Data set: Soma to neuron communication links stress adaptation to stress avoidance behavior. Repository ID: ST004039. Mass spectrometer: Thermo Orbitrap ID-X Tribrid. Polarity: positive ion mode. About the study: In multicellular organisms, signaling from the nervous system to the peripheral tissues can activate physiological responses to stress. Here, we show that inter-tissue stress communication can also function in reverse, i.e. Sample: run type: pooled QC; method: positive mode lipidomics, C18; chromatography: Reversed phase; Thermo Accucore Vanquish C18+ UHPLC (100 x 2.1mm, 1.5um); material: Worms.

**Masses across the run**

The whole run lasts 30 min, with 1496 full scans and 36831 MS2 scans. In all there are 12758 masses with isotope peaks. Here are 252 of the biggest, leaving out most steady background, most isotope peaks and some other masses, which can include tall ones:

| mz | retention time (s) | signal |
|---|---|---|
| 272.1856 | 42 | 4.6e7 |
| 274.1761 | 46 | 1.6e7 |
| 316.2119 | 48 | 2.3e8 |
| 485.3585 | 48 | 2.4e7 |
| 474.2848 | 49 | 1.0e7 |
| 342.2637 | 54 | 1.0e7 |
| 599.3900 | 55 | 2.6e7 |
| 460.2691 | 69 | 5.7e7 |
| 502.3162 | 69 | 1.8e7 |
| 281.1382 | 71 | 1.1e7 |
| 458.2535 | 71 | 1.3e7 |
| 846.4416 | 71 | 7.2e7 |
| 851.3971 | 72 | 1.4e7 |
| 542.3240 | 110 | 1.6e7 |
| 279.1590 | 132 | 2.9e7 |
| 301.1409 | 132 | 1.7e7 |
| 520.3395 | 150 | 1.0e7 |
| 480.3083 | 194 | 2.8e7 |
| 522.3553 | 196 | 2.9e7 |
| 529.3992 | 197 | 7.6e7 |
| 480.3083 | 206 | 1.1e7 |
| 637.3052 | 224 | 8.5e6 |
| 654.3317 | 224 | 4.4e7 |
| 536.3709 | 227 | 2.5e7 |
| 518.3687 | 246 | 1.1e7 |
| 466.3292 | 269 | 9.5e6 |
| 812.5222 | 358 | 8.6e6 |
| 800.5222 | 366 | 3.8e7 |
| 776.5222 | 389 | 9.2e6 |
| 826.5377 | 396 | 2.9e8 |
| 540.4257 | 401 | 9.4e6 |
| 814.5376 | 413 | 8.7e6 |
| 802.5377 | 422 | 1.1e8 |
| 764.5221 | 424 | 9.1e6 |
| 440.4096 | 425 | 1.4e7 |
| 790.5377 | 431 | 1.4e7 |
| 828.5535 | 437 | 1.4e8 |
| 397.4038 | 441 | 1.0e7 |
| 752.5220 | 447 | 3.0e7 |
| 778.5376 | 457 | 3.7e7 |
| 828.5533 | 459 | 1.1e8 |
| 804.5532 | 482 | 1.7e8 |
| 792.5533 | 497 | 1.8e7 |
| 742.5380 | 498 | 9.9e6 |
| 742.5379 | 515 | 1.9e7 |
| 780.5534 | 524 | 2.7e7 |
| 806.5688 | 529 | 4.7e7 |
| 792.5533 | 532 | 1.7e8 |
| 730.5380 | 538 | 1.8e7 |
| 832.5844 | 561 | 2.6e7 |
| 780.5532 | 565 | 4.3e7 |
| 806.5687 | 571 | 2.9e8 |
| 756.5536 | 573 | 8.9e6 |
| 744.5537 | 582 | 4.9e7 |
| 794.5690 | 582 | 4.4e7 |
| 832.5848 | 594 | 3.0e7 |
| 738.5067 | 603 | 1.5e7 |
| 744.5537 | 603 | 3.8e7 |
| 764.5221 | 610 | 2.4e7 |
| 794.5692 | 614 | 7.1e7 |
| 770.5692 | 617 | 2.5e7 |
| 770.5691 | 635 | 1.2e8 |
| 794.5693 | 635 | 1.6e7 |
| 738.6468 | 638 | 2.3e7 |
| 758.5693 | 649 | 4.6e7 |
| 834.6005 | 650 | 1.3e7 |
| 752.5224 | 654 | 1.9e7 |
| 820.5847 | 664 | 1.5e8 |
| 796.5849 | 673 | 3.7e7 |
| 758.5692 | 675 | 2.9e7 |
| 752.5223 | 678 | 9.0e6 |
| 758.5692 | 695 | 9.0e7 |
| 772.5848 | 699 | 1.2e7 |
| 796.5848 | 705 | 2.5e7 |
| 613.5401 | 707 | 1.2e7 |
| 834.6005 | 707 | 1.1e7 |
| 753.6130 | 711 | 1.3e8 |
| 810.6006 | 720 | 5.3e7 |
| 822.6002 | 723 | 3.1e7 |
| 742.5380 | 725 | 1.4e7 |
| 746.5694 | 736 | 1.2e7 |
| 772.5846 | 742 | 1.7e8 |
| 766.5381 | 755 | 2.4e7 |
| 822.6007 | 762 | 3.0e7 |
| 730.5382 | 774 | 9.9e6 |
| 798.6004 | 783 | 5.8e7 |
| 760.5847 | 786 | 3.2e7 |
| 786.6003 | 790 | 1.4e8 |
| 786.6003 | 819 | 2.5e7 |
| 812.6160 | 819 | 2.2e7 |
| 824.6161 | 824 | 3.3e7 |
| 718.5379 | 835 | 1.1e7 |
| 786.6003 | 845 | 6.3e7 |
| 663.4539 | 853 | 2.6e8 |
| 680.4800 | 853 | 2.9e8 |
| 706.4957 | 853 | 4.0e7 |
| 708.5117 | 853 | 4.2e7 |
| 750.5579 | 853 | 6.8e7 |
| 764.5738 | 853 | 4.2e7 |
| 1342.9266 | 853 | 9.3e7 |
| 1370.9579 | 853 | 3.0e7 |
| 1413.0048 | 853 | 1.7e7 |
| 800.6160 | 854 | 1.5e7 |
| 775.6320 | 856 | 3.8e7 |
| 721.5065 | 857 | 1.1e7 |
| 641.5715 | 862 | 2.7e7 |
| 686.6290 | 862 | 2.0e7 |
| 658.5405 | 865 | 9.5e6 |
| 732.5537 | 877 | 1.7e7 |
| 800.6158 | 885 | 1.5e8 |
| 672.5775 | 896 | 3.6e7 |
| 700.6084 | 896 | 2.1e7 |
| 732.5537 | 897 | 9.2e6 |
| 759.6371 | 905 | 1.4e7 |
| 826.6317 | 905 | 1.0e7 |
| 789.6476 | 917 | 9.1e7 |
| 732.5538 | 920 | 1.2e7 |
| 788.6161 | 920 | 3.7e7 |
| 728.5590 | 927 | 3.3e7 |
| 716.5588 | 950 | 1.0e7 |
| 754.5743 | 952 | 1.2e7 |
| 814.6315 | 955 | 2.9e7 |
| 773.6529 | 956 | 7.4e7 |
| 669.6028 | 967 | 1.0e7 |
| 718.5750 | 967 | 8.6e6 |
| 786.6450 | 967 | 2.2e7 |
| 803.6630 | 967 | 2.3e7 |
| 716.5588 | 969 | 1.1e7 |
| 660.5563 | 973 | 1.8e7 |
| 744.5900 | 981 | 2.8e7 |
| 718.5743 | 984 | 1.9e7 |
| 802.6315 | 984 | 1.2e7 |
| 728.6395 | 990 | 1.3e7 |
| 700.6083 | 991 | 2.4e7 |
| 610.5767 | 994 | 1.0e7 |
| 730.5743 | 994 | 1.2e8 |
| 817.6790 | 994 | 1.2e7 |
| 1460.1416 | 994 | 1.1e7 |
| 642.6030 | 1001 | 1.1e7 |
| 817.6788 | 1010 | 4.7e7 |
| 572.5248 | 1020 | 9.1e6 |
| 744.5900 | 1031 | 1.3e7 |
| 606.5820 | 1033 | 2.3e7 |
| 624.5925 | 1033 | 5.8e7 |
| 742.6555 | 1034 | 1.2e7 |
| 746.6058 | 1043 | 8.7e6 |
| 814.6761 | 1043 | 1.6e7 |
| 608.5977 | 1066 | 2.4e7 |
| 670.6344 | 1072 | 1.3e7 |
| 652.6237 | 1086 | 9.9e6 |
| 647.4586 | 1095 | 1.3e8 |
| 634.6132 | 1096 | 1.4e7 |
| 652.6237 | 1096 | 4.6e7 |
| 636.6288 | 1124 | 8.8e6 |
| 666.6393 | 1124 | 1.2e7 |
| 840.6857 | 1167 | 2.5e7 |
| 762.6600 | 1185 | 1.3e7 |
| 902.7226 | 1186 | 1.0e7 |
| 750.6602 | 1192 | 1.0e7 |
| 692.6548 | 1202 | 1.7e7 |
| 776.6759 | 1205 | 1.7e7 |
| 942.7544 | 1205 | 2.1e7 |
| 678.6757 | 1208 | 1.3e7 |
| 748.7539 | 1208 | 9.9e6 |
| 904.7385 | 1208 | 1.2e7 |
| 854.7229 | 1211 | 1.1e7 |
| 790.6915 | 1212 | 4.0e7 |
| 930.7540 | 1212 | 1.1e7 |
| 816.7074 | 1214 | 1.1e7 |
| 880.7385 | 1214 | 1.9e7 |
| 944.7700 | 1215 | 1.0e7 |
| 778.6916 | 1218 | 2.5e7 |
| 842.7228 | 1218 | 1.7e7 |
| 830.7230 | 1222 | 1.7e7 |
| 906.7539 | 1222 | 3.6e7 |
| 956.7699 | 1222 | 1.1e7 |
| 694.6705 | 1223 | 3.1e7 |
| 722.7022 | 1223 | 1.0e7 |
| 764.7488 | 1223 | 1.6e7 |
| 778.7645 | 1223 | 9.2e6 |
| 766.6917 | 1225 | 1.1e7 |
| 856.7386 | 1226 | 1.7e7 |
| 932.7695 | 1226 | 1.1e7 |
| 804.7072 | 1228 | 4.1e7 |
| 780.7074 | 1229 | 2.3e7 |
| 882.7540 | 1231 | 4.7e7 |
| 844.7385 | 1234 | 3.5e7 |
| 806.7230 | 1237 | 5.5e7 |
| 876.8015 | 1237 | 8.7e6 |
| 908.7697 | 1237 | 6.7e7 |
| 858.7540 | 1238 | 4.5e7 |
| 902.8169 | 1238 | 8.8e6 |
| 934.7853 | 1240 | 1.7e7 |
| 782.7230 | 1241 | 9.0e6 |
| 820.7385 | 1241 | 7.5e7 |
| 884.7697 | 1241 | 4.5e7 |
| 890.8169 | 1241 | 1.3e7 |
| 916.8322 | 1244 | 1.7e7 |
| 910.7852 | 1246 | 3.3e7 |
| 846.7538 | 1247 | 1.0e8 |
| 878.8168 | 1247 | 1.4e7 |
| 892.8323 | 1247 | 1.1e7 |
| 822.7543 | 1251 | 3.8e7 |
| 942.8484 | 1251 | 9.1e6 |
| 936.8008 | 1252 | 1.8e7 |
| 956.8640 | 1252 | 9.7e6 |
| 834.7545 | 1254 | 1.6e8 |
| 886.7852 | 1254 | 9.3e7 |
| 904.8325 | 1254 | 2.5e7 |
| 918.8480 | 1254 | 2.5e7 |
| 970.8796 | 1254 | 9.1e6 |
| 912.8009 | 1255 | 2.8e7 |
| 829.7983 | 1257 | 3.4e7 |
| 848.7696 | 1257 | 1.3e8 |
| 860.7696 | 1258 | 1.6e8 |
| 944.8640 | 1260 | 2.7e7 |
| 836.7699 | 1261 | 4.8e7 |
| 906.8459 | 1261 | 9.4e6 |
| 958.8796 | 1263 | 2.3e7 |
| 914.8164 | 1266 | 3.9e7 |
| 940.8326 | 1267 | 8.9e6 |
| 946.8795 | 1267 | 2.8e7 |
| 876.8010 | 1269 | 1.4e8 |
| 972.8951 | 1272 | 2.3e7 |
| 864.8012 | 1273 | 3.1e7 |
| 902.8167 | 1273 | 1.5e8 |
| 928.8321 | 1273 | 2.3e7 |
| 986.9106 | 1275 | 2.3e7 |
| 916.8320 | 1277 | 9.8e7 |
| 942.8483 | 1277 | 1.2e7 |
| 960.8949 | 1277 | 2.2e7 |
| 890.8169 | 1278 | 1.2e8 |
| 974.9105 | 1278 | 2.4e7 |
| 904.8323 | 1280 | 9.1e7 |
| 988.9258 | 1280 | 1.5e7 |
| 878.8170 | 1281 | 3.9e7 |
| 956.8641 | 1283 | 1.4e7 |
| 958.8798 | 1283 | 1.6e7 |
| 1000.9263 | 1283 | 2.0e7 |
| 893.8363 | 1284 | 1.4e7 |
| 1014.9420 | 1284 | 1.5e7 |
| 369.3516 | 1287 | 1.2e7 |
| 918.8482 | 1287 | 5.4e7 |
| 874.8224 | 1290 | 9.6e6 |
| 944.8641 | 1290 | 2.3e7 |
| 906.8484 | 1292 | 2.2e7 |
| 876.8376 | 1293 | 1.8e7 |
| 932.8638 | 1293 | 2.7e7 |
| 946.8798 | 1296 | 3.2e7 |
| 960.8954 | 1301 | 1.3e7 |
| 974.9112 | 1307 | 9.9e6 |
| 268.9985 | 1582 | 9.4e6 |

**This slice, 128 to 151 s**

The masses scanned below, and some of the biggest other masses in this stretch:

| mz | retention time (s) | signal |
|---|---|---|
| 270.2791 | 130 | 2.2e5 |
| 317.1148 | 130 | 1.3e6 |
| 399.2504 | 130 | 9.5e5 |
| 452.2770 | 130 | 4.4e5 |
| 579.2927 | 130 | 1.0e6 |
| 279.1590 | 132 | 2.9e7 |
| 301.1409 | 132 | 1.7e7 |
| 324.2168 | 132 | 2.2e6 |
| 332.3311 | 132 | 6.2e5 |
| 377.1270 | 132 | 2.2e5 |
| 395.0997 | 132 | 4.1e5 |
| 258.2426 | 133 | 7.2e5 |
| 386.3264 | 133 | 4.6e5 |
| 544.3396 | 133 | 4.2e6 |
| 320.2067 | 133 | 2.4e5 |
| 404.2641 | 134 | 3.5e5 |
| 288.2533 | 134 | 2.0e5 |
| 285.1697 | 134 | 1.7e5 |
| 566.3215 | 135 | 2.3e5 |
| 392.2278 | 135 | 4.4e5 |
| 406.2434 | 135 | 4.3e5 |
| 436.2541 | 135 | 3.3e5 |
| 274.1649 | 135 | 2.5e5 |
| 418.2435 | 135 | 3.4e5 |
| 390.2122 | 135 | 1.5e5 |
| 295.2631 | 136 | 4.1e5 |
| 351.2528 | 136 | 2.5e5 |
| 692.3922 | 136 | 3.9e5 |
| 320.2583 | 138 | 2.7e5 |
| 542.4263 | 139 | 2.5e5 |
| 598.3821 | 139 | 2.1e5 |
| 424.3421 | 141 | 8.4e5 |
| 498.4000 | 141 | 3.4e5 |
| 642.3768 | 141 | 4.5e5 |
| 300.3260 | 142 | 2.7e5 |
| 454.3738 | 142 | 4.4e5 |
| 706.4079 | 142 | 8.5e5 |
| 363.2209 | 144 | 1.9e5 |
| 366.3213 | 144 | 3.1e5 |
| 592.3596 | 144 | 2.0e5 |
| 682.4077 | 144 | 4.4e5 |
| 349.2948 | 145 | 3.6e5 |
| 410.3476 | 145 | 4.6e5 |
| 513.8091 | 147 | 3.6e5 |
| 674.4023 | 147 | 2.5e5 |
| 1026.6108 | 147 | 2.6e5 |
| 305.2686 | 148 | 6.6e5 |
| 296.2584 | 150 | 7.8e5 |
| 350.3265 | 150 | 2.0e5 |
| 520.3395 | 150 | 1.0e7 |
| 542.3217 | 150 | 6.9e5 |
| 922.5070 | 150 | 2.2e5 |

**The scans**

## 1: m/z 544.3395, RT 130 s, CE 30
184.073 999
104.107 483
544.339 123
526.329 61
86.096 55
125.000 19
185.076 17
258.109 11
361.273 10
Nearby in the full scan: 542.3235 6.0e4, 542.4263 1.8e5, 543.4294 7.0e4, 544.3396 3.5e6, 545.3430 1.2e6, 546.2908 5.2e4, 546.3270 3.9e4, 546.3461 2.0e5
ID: Level 3: LPC 20:4 | C28H50NO7P | [M+H]+.
Fragment ions:
86.096: C5H12N+
104.107: C5H14NO+
184.073: C5H15NO4P+
526.329: C28H49NO6P+
544.339: C28H51NO7P+ (precursor)

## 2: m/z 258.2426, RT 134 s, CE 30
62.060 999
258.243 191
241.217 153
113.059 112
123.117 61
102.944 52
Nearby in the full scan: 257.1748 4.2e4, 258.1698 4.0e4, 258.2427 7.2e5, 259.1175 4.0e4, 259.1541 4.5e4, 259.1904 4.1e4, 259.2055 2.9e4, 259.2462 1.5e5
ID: Level 3: NAE 13:0 | C15H31NO2 | [M+H]+. Branching and the place of the chain on the backbone are not determined.
Fragment ions:
62.060: C2H8NO+
113.059: C6H9O2+
123.117: C9H15+
241.217: C15H29O2+
258.243: C15H32NO2+ (precursor)

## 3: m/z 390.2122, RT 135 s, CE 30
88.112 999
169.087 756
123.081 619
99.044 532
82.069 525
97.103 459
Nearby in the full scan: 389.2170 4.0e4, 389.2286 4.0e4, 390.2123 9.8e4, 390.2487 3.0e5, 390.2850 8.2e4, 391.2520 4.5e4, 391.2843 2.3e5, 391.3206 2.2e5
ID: Tentative composition C18H32NO8+. This scan alone may not settle the call. The spectrum may be mixed.
Fragment ions:
99.044: C5H7O2+
123.081: C8H11O+
169.087: C9H13O3+

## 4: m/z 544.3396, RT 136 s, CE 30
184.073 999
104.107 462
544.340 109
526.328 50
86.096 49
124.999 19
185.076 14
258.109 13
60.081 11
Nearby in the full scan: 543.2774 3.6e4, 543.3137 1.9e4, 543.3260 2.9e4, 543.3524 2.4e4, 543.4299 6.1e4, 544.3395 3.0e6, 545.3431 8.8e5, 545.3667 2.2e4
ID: Lipid: LPC 20:4 (C28H50NO7P, [M+H]+).
Fragment ions:
86.096: C5H12N+
104.107: C5H14NO+
184.073: C5H15NO4P+
526.328: C28H49NO6P+
544.340: C28H51NO7P+ (precursor)

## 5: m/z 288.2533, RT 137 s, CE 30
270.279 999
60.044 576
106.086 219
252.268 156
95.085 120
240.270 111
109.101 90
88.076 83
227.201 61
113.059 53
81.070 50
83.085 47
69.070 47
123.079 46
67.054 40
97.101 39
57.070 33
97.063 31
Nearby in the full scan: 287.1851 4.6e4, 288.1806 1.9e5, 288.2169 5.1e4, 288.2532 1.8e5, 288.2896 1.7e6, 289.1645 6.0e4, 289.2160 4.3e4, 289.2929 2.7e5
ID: The ion is C16H34NO3+. The spectrum may be mixed.

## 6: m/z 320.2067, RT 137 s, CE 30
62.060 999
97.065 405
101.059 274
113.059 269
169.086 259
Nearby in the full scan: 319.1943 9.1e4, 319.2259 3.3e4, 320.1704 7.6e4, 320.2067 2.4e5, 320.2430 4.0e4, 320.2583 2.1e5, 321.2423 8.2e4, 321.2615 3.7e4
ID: The ion is C15H30NO6+.
Chance of each structure for C15H26O6 [M+NH4]+:
CCCOC1C(C2COC(C)(C)O2)OC2OC(C)(C)OC21: 18%
something else: 82%
Fragment ions:
62.060: C2H8NO+
97.065: C6H9O+
101.059: C5H9O2+
113.059: C6H9O2+
169.086: C9H13O3+

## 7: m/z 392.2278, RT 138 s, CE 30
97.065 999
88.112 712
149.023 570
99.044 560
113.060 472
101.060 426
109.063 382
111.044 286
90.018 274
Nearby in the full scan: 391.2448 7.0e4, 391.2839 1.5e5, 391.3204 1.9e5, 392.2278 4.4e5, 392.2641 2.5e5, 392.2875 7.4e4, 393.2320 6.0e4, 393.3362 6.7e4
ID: Tentative composition C18H34NO8+. The spectrum may be mixed.
Fragment ions:
88.112: C5H14N+
90.018: C2H4NO3+
97.065: C6H9O+
99.044: C5H7O2+
101.060: C5H9O2+
111.044: C6H7O2+
113.060: C6H9O2+
149.023: C8H5O3+

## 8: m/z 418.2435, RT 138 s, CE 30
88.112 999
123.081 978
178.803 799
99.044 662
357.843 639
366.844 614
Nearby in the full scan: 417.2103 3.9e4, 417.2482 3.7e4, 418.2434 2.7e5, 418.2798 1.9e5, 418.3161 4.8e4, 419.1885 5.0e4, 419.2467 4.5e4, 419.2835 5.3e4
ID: Tentative composition C20H36NO8+. This scan alone may not settle the call.
Fragment ions:
88.112: C5H14N+
99.044: C5H7O2+
123.081: C8H11O+

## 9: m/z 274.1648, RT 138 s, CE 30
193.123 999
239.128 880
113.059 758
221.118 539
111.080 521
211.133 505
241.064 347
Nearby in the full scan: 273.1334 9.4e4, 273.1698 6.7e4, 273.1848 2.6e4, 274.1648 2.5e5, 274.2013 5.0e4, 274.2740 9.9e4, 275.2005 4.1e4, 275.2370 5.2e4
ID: Ion C13H24NO5+, likely [M+NH4]+ of C13H20O5; structure open.
Fragment ions:
111.080: C7H11O+
113.059: C6H9O2+
193.123: C12H17O2+
211.133: C12H19O3+

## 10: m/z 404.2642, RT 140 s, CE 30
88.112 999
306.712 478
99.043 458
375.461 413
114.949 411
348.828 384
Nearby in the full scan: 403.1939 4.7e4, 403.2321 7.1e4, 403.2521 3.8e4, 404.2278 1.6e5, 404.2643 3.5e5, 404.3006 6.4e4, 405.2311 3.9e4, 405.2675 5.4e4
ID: Tentative composition C20H38NO7+. This scan alone may not settle the call. Some main peaks are unassigned, so the spectrum may be mixed.

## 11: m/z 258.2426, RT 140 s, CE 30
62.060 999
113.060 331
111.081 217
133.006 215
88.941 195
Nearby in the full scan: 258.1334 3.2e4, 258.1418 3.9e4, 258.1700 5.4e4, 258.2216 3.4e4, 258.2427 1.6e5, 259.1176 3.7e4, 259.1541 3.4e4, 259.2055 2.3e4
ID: The ion is C15H32NO2+.
Chance of each structure for C15H31NO2 [M+H]+:
NAE 13:0, CCCCCCCCCCCCC(=O)NCCO: 26%
something else: 74%
Fragment ions:
62.060: C2H8NO+
111.081: C7H11O+
113.060: C6H9O2+

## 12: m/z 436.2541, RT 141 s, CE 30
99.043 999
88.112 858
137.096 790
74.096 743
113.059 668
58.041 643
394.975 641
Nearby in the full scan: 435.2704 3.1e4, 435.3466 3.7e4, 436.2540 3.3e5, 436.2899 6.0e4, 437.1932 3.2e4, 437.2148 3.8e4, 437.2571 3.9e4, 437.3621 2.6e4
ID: Tentative composition C20H38NO9+. Another ion of the same compound would help confirm this.
Fragment ions:
74.096: C4H12N+
88.112: C5H14N+
99.043: C5H7O2+
113.059: C6H9O2+
137.096: C9H13O+

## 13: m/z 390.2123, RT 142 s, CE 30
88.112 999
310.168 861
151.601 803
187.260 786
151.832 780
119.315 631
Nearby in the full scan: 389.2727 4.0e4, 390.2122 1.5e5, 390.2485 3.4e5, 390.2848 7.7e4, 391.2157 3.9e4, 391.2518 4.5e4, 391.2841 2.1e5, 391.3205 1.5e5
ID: Tentative composition C18H32NO8+. This scan alone may not settle the call. Some main peaks are unassigned, so the spectrum may be mixed. The spectrum may be mixed.

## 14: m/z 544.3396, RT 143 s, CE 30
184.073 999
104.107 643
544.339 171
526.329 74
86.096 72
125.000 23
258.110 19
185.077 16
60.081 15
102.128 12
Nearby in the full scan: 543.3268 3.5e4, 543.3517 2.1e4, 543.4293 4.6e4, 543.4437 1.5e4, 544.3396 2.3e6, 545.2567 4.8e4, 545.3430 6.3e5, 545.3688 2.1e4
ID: Fragments are those of a lysophosphatidylcholine. Mass fits LPC 20:4, C28H50NO7P, as [M+H]+.
Fragment ions:
86.096: C5H12N+
104.107: C5H14NO+
184.073: C5H15NO4P+
526.329: C28H49NO6P+
544.339: C28H51NO7P+ (precursor)

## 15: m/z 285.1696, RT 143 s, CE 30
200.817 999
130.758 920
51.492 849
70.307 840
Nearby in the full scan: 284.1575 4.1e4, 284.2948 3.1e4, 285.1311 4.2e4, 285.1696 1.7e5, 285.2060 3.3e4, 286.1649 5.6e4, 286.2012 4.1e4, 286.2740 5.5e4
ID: Tentative composition C15H25O5+. This scan alone may not settle the call. Some main peaks are unassigned, so the spectrum may be mixed.

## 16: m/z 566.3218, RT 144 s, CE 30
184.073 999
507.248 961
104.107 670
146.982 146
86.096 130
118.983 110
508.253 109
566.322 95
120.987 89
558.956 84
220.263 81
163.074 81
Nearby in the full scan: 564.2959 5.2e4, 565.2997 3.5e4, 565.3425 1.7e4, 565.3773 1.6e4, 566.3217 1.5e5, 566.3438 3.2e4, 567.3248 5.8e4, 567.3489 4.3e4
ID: This mass peaks at the same time as that of scan 1, and together they fit one molecule, C28H50NO7P, as [M+H]+ there and [M+Na]+ here. That would make the ion C28H50NNaO7P+.
Fragment ions:
86.096: C5H12N+
104.107: C5H14NO+
146.982: C2H5NaO4P+
163.074: C10H11O2+
507.248: C25H41NaO7P+
566.322: C28H50NNaO7P+ (precursor)

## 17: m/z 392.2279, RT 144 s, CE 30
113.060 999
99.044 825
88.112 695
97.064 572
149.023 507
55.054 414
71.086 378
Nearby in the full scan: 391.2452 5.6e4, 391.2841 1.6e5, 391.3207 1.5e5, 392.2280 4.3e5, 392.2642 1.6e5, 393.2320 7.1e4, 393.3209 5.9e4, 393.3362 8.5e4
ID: Tentative composition C18H34NO8+. This scan alone may not settle the call.
Fragment ions:
55.054: C4H7+
71.086: C5H11+
88.112: C5H14N+
97.064: C6H9O+
99.044: C5H7O2+
113.060: C6H9O2+
149.023: C8H5O3+

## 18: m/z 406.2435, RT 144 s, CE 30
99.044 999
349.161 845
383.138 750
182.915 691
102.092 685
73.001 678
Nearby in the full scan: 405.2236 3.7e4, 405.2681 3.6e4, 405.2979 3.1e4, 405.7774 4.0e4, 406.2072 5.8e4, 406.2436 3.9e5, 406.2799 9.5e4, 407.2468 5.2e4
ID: Tentative composition C19H36NO8+. This scan alone may not settle the call. Some main peaks are unassigned, so the spectrum may be mixed.

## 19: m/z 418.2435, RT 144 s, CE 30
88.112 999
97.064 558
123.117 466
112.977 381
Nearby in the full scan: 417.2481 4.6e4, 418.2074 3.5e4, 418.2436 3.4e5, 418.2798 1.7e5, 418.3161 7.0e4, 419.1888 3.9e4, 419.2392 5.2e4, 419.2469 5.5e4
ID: Tentative composition C20H36NO8+. This scan alone may not settle the call.
Fragment ions:
88.112: C5H14N+
97.064: C6H9O+
123.117: C9H15+

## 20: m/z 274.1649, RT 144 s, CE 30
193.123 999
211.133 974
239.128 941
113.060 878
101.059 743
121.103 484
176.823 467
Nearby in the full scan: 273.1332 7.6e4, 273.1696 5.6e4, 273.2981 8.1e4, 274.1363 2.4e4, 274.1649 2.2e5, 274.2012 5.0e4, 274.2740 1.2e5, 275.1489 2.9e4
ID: Ion C13H24NO5+, likely [M+NH4]+ of C13H20O5; structure open.
Fragment ions:
101.059: C5H9O2+
113.060: C6H9O2+
193.123: C12H17O2+
211.133: C12H19O3+
239.128: C13H19O4+

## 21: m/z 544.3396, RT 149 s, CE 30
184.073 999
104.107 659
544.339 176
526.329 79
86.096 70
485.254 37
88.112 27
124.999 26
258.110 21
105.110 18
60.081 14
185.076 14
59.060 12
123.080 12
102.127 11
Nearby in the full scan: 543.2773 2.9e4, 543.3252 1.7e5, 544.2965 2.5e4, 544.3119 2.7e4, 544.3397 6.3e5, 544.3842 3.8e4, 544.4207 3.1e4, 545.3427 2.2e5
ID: Lipid: LPC 20:4 (C28H50NO7P, [M+H]+).
Fragment ions:
86.096: C5H12N+
104.107: C5H14NO+
184.073: C5H15NO4P+
526.329: C28H49NO6P+
544.339: C28H51NO7P+ (precursor)

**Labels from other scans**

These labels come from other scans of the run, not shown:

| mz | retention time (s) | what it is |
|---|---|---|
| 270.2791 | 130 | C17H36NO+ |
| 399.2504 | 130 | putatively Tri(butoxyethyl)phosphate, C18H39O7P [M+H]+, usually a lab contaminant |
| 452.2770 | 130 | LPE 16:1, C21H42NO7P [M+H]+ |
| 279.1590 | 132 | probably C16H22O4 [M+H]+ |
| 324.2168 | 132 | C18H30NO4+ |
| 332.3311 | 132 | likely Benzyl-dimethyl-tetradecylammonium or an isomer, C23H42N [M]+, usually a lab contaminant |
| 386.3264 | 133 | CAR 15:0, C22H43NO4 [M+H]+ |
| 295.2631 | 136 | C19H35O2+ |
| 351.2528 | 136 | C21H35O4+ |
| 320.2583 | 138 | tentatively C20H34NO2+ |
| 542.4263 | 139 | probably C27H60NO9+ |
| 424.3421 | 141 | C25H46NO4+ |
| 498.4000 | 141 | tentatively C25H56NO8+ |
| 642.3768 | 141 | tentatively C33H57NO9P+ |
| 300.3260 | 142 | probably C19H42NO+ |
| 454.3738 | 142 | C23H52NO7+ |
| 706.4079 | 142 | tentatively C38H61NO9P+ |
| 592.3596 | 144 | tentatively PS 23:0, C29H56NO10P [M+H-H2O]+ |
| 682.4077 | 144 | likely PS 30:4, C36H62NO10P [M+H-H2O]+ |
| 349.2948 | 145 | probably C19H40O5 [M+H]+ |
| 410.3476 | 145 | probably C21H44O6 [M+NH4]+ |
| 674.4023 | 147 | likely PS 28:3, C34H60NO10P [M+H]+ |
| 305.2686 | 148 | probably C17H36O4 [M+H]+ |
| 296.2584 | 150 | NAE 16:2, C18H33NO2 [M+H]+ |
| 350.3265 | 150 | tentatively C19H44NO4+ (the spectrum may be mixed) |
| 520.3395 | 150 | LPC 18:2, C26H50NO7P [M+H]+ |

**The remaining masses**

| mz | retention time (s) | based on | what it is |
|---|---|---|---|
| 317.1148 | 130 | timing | probably [M+K]+ of the molecule that gives 279.1590 (C16H22O4) |
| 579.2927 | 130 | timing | probably [2M+Na]+ of the molecule that gives 279.1590 (C16H22O4) |
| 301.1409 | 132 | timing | probably [M+Na]+ of the molecule that gives 279.1590 (C16H22O4) |
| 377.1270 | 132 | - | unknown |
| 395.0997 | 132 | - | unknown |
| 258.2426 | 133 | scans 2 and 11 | NAE 13:0, C15H31NO2 [M+H]+ |
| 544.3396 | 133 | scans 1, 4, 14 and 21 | LPC 20:4, C28H50NO7P [M+H]+ |
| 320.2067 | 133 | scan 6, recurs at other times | C15H30NO6+ (perhaps background, or a peak's tail) |
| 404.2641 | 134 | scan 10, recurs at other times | tentatively C20H38NO7+ (the spectrum may be mixed) (perhaps background, or a peak's tail) |
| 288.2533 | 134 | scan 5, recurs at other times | probably C16H34NO3+ (the spectrum may be mixed) (perhaps background, or a peak's tail) |
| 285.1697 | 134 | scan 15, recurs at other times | tentatively C15H25O5+ (the spectrum may be mixed) (perhaps background, or a peak's tail) |
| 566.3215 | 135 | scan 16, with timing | probably [M+Na]+ of the molecule that gives 544.3396 (LPC 20:4) |
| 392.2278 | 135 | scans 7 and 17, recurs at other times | tentatively C18H34NO8+ (the spectrum may be mixed) (perhaps background, or a peak's tail) |
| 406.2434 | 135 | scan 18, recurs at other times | tentatively C19H36NO8+ (the spectrum may be mixed) (perhaps background, or a peak's tail) |
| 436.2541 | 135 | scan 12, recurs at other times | tentatively C20H38NO9+ (perhaps background, or a peak's tail) |
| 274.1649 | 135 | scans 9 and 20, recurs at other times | probably C13H20O5 [M+NH4]+ (perhaps background, or a peak's tail) |
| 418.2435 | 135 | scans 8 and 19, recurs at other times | tentatively C20H36NO8+ (perhaps background, or a peak's tail) |
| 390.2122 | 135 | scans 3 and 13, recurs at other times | tentatively C18H32NO8+ (the spectrum may be mixed) (perhaps background, or a peak's tail) |
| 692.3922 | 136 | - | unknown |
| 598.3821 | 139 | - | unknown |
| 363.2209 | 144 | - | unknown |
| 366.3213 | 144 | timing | probably [M+NH4]+ of the molecule that gives 349.2948 (C19H40O5) |
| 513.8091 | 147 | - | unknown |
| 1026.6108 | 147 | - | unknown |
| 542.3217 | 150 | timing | probably [M+Na]+ of the molecule that gives 520.3395 (LPC 18:2) |
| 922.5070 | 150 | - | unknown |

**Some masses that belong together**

- At 132 s, 4 masses probably come from one molecule, C16H22O4: 279.1590 [M+H]+, 301.1409 [M+Na]+, 317.1148 [M+K]+ and 579.2927 [2M+Na]+.
- At 133 s, 2 masses probably come from one molecule, LPC 20:4 (C28H50NO7P): 544.3396 [M+H]+ and 566.3215 [M+Na]+.
- At 145 s, 2 masses probably come from one molecule, C19H40O5: 349.2948 [M+H]+ and 366.3213 [M+NH4]+.
- At 150 s, 2 masses probably come from one molecule, LPC 18:2 (C26H50NO7P): 520.3395 [M+H]+ and 542.3217 [M+Na]+.